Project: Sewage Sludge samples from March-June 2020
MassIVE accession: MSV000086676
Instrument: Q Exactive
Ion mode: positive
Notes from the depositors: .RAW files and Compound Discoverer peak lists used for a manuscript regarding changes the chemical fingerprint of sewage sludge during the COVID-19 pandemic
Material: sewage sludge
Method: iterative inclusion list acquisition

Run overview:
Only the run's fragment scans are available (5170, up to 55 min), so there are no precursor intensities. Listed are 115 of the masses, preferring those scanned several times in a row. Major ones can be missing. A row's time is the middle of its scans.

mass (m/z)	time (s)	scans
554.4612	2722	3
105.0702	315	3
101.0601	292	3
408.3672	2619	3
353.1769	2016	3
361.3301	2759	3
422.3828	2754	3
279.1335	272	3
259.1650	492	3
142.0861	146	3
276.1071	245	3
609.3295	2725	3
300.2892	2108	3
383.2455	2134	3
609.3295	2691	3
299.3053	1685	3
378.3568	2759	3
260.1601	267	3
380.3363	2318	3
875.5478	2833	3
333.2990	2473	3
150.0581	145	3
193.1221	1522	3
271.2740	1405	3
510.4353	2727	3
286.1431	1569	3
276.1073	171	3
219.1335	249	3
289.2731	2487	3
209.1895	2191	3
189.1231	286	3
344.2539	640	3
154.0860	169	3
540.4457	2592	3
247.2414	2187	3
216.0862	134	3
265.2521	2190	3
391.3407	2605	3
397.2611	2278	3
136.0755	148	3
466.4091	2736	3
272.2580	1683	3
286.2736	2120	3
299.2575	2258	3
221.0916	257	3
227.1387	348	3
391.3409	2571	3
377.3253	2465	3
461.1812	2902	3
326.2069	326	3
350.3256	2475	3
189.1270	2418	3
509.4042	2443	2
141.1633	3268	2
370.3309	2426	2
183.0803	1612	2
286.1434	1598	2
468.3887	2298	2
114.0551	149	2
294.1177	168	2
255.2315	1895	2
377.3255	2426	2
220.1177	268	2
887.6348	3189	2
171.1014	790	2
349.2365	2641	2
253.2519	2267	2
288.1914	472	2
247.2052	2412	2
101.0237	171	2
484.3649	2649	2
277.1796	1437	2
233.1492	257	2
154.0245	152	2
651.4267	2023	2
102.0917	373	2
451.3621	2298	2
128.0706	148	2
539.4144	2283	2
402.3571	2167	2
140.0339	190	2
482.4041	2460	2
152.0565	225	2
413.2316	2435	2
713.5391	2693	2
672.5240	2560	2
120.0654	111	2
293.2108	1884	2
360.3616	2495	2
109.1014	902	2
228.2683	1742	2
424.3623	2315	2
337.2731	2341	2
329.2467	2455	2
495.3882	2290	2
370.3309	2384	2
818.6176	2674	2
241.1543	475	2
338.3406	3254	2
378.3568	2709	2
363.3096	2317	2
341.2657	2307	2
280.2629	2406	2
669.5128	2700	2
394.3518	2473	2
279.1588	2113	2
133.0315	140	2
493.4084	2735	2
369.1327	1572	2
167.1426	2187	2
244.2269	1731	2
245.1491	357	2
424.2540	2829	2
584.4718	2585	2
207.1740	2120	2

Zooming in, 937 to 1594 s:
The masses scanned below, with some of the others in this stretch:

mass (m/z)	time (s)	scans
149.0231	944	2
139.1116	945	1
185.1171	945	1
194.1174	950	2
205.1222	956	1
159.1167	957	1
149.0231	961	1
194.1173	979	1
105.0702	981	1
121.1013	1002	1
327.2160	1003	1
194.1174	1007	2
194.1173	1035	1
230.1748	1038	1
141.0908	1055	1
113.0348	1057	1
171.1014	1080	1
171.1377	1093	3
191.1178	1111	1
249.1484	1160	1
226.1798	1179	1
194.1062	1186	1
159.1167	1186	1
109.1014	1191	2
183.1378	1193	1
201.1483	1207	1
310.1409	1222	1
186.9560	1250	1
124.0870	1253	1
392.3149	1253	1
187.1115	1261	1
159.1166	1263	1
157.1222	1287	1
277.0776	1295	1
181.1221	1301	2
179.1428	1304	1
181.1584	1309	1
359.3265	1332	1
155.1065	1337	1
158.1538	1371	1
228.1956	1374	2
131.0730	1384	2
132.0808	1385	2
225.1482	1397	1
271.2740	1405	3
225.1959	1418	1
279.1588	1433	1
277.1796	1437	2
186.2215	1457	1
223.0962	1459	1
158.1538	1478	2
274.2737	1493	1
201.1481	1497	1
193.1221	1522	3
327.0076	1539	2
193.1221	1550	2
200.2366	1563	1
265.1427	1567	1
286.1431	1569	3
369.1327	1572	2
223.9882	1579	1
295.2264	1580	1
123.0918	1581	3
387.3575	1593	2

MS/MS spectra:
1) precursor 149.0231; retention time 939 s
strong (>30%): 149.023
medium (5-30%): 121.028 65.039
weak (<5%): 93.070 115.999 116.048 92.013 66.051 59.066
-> Composition C8H5O3+; not identified further. Confidence 1.00.
Peak assignments: 65.039 C5H5+ (loss of C3O3); 121.028 C7H5O2+ (loss of CO); 149.023 C8H5O3+ precursor

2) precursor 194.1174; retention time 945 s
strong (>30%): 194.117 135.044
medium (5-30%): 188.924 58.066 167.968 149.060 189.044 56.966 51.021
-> Composition C11H16NO2+; not identified further. Confidence 0.99.
Possible structures for C11H15NO2 [M+H]+ (probability): 0.41 3,4-Methylenedioxy-N-methylamphetamine (MDMA), CNC(C)Cc1ccc2c(c1)OCO2; 0.07 1,3-Benzodioxolylbutanamine, CCC(N)Cc1ccc2c(c1)OCO2; 0.06 Lobivine, CN(C)CCc1ccc2c(c1)OCO2; 0.04 3,4-Methylenedioxyphentermine, CC(C)(N)Cc1ccc2c(c1)OCO2; 0.42 something else
Peak assignments: 58.066 C3H8N+; 135.044 C8H7O2+ (loss of C3H9N); 149.060 C9H9O2+ (loss of C2H7N); 194.117 C11H16NO2+ precursor

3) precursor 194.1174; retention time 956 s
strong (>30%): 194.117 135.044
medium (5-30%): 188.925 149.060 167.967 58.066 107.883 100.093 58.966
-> Composition C11H16NO2+; not identified further. Confidence 0.99.
Possible structures for C11H15NO2 [M+H]+ (probability): 0.42 3,4-Methylenedioxy-N-methylamphetamine (MDMA), CNC(C)Cc1ccc2c(c1)OCO2; 0.07 1,3-Benzodioxolylbutanamine, CCC(N)Cc1ccc2c(c1)OCO2; 0.06 Lobivine, CN(C)CCc1ccc2c(c1)OCO2; 0.04 3,4-Methylenedioxyphentermine, CC(C)(N)Cc1ccc2c(c1)OCO2; 0.41 something else
Peak assignments: 58.066 C3H8N+; 135.044 C8H7O2+ (loss of C3H9N); 149.060 C9H9O2+ (loss of C2H7N); 194.117 C11H16NO2+ precursor

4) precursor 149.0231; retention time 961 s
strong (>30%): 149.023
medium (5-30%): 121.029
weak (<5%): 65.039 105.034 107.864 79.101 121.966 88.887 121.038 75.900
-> Composition C8H5O3+; not identified further. Confidence 1.00.
Peak assignments: 65.039 C5H5+ (loss of C3O3); 105.034 C7H5O+ (loss of CO2); 121.029 C7H5O2+ (loss of CO); 149.023 C8H5O3+ precursor

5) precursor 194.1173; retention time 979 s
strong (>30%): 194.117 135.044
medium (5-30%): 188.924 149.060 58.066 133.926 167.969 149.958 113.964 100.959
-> Composition C11H16NO2+; not identified further. Confidence 0.99.
Possible structures for C11H15NO2 [M+H]+ (probability): 0.42 3,4-Methylenedioxy-N-methylamphetamine (MDMA), CNC(C)Cc1ccc2c(c1)OCO2; 0.07 1,3-Benzodioxolylbutanamine, CCC(N)Cc1ccc2c(c1)OCO2; 0.06 Lobivine, CN(C)CCc1ccc2c(c1)OCO2; 0.04 3,4-Methylenedioxyphentermine, CC(C)(N)Cc1ccc2c(c1)OCO2; 0.41 something else
Peak assignments: 58.066 C3H8N+; 135.044 C8H7O2+ (loss of C3H9N); 149.060 C9H9O2+ (loss of C2H7N); 194.117 C11H16NO2+ precursor

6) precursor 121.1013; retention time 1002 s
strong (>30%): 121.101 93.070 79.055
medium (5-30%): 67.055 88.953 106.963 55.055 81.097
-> Composition C9H13+; not identified further. Confidence 1.00.
Peak assignments: 55.055 C4H7+ (loss of C5H6); 67.055 C5H7+ (loss of C4H6); 79.055 C6H7+ (loss of C3H6); 93.070 C7H9+ (loss of C2H4); 121.101 C9H13+ precursor

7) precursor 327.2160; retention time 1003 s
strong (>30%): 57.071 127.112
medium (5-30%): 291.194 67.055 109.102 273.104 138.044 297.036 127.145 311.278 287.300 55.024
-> Fragments with one fitting formula: 127.112 C8H15O+, 109.102 C8H13+, 67.055 C5H7+. Formula: undetermined. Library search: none.

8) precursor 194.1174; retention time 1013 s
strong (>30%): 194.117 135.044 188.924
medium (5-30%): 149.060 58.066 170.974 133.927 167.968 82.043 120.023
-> Composition C11H16NO2+; not identified further. Confidence 0.99.
Possible structures for C11H15NO2 [M+H]+ (probability): 0.42 3,4-Methylenedioxy-N-methylamphetamine (MDMA), CNC(C)Cc1ccc2c(c1)OCO2; 0.07 1,3-Benzodioxolylbutanamine, CCC(N)Cc1ccc2c(c1)OCO2; 0.06 Lobivine, CN(C)CCc1ccc2c(c1)OCO2; 0.04 3,4-Methylenedioxyphentermine, CC(C)(N)Cc1ccc2c(c1)OCO2; 0.41 something else
Peak assignments: 58.066 C3H8N+; 135.044 C8H7O2+ (loss of C3H9N); 149.060 C9H9O2+ (loss of C2H7N); 194.117 C11H16NO2+ precursor

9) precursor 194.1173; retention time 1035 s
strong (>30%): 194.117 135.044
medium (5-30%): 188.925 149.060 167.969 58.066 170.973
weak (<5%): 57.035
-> Composition C11H16NO2+; not identified further. Confidence 0.99.
Possible structures for C11H15NO2 [M+H]+ (probability): 0.42 3,4-Methylenedioxy-N-methylamphetamine (MDMA), CNC(C)Cc1ccc2c(c1)OCO2; 0.07 1,3-Benzodioxolylbutanamine, CCC(N)Cc1ccc2c(c1)OCO2; 0.06 Lobivine, CN(C)CCc1ccc2c(c1)OCO2; 0.04 3,4-Methylenedioxyphentermine, CC(C)(N)Cc1ccc2c(c1)OCO2; 0.41 something else
Peak assignments: 57.035 C3H5O+; 58.066 C3H8N+; 135.044 C8H7O2+ (loss of C3H9N); 149.060 C9H9O2+ (loss of C2H7N); 194.117 C11H16NO2+ precursor

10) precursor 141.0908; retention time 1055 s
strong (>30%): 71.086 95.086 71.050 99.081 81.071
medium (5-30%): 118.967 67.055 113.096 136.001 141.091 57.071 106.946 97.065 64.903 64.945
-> Composition C8H13O2+; not identified further. Confidence 1.00.
Peak assignments: 57.071 C4H9+ (loss of C4H4O2); 67.055 C5H7+ (loss of C3H6O2); 71.050 C4H7O+ (loss of C4H6O); 71.086 C5H11+ (loss of C3H2O2); 81.071 C6H9+ (loss of C2H4O2); 95.086 C7H11+ (loss of CH2O2); 97.065 C6H9O+ (loss of C2H4O); 99.081 C6H11O+ (loss of C2H2O); 113.096 C7H13O+ (loss of CO); 141.091 C8H13O2+ precursor

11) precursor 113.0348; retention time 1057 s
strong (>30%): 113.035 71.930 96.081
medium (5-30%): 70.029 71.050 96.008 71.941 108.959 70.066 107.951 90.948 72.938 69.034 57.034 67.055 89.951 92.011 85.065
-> Best ion formula, uncertain: C4H5N2O2+.

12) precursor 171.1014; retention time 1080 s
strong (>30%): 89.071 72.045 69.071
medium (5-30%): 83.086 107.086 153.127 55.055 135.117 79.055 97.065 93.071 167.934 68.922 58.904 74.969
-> Composition C9H15O3+; not identified further.

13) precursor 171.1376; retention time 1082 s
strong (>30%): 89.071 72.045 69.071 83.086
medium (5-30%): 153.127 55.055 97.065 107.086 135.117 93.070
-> Likely formula C10H18O2 ([M+H]+, ion C10H19O2+).

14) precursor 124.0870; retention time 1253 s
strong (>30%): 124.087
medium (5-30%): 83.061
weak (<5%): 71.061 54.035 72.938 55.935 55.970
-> Best ion formula, uncertain: C6H10N3+. Confidence 0.83. Likely class: Organonitrogen compounds.
Peak assignments: 54.035 C3H4N+ (loss of C3H6N2); 71.061 C3H7N2+ (loss of C3H3N); 83.061 C4H7N2+ (loss of C2H3N); 124.087 C6H10N3+ precursor

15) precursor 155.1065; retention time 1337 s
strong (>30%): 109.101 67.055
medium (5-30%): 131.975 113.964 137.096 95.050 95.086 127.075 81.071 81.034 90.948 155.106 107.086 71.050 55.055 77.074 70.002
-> Likely formula C9H14O2 ([M+H]+, ion C9H15O2+). Confidence 0.87.
Peak assignments: 55.055 C4H7+; 67.055 C5H7+ (loss of C4H8O2); 71.050 C4H7O+ (loss of C5H8O); 81.034 C5H5O+ (loss of C4H10O); 81.071 C6H9+ (loss of C3H6O2); 95.050 C6H7O+ (loss of C3H8O); 95.086 C7H11+ (loss of C2H4O2); 107.086 C8H11+ (loss of CH4O2); 109.101 C8H13+ (loss of CH2O2); 127.075 C7H11O2+ (loss of C2H4); 137.096 C9H13O+ (loss of H2O); 155.106 C9H15O2+ precursor

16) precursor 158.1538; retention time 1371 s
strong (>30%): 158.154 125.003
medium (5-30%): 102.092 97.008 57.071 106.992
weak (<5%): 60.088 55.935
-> Likely formula C9H19NO ([M+H]+, ion C9H20NO+).

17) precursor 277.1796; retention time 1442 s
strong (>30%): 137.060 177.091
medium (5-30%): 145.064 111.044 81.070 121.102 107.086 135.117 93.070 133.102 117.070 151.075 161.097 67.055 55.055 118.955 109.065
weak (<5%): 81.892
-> Tentatively shogaol, CCCCCC=CC(=O)CCc1ccc(O)c(OC)c1 or a related isomer (C17H24O3, [M+H]+). Confidence 0.63. Likely class: Phenols.
Peak assignments: 55.055 C4H7+; 67.055 C5H7+; 81.070 C6H9+; 93.070 C7H9+; 107.086 C8H11+; 109.065 C7H9O+; 111.044 C6H7O2+; 117.070 C9H9+; 121.102 C9H13+; 133.102 C10H13+; 135.117 C10H15+; 137.060 C8H9O2+; 145.064 C10H9O+; 151.075 C9H11O2+; 161.097 C11H13O+; 177.091 C11H13O2+

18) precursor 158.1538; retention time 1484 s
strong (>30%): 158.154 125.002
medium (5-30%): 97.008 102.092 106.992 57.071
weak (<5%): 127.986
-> Likely formula C9H19NO ([M+H]+, ion C9H20NO+).

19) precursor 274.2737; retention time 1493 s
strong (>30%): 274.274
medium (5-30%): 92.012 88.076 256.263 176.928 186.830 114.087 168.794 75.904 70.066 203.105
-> Composition C16H36NO2+; not identified further.

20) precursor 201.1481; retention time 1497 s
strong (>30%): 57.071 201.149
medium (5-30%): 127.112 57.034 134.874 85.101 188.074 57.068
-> Composition C11H21O3+; not identified further. This scan alone may not settle the call. Confidence 0.98.
Peak assignments: 57.034 C3H5O+; 57.071 C4H9+; 85.101 C6H13+; 127.112 C8H15O+ (loss of C3H6O2); 201.149 C11H21O3+ precursor

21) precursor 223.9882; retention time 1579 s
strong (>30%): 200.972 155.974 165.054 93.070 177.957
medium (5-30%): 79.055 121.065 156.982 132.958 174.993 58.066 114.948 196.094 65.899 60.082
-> Likely inorganic or metal-containing ion. This scan alone may not settle the call. Confidence 0.78.

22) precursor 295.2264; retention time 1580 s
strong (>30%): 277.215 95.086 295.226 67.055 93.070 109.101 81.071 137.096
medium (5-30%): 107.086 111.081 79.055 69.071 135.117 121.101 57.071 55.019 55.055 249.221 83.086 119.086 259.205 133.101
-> Mass differences fit CH2O2 to 249.221. Fragments with one fitting formula: 135.117 C10H15+, 121.101 C9H13+, 119.086 C9H11+, 111.081 C7H11O+, 109.101 C8H13+, 107.086 C8H11+, 95.086 C7H11+, 93.070 C7H9+, 83.086 C6H11+, 81.071 C6H9+, 79.055 C6H7+. Formula: undetermined. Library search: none.

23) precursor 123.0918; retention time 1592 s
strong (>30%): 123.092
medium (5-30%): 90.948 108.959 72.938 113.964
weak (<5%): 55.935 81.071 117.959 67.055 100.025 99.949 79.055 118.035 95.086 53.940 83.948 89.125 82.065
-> Best ion formula, uncertain: C7H11N2+. This spectrum alone may not be enough to confirm it.

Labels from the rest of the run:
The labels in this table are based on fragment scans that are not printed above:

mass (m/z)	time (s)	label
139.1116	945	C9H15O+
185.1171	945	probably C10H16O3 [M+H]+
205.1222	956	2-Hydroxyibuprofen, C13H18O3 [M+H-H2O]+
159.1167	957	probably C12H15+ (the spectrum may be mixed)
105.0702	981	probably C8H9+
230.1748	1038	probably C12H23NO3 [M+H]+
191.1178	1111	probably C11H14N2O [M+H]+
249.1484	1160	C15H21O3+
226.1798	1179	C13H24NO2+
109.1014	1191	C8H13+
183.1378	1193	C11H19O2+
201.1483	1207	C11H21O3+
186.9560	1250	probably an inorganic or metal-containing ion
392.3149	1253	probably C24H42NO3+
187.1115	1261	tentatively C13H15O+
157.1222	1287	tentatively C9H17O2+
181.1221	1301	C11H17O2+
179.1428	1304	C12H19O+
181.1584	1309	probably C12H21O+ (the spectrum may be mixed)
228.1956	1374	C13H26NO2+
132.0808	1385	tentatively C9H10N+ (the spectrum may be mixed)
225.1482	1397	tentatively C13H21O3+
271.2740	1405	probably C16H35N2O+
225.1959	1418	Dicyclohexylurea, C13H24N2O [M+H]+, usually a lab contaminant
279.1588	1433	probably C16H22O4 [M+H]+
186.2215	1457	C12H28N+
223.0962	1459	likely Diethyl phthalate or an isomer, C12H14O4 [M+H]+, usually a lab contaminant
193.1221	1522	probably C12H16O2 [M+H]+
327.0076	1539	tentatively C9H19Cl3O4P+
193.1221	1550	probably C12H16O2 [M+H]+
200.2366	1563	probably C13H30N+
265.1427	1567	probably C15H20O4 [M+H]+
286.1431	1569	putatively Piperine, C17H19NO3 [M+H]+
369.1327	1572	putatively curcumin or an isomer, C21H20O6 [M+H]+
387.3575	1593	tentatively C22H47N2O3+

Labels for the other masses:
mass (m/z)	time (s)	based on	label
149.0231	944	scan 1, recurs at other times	C8H5O3+ (perhaps background, or a peak's tail)
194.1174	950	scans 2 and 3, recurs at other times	C11H16NO2+ (perhaps background, or a peak's tail)
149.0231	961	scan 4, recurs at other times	C8H5O3+ (perhaps background, or a peak's tail)
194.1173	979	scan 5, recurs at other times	C11H16NO2+ (perhaps background, or a peak's tail)
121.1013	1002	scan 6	C9H13+
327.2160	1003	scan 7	unlabelled
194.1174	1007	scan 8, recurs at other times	C11H16NO2+ (perhaps background, or a peak's tail)
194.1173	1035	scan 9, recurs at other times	C11H16NO2+ (perhaps background, or a peak's tail)
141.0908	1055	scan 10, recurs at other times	C8H13O2+ (perhaps background, or a peak's tail)
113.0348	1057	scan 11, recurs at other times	tentatively C4H5N2O2+ (perhaps background, or a peak's tail)
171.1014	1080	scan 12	probably C9H15O3+
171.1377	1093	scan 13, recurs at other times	probably C10H18O2 [M+H]+ (perhaps background, or a peak's tail)
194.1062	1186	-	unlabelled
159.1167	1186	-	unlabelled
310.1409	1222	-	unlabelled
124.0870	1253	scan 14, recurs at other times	tentatively C6H10N3+ (perhaps background, or a peak's tail)
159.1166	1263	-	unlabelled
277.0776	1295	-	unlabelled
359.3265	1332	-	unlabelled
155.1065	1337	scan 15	probably C9H14O2 [M+H]+
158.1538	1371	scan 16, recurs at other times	probably C9H19NO [M+H]+ (perhaps background, or a peak's tail)
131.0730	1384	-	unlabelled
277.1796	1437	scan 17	tentatively shogaol or an isomer, C17H24O3 [M+H]+
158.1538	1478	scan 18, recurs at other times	probably C9H19NO [M+H]+ (perhaps background, or a peak's tail)
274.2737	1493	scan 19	probably C16H36NO2+
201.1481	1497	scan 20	probably C11H21O3+
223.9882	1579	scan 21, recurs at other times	probably an inorganic or metal-containing ion (perhaps background, or a peak's tail)
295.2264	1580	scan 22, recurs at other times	unlabelled (perhaps background, or a peak's tail)
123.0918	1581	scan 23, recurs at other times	tentatively C7H11N2+ (perhaps background, or a peak's tail)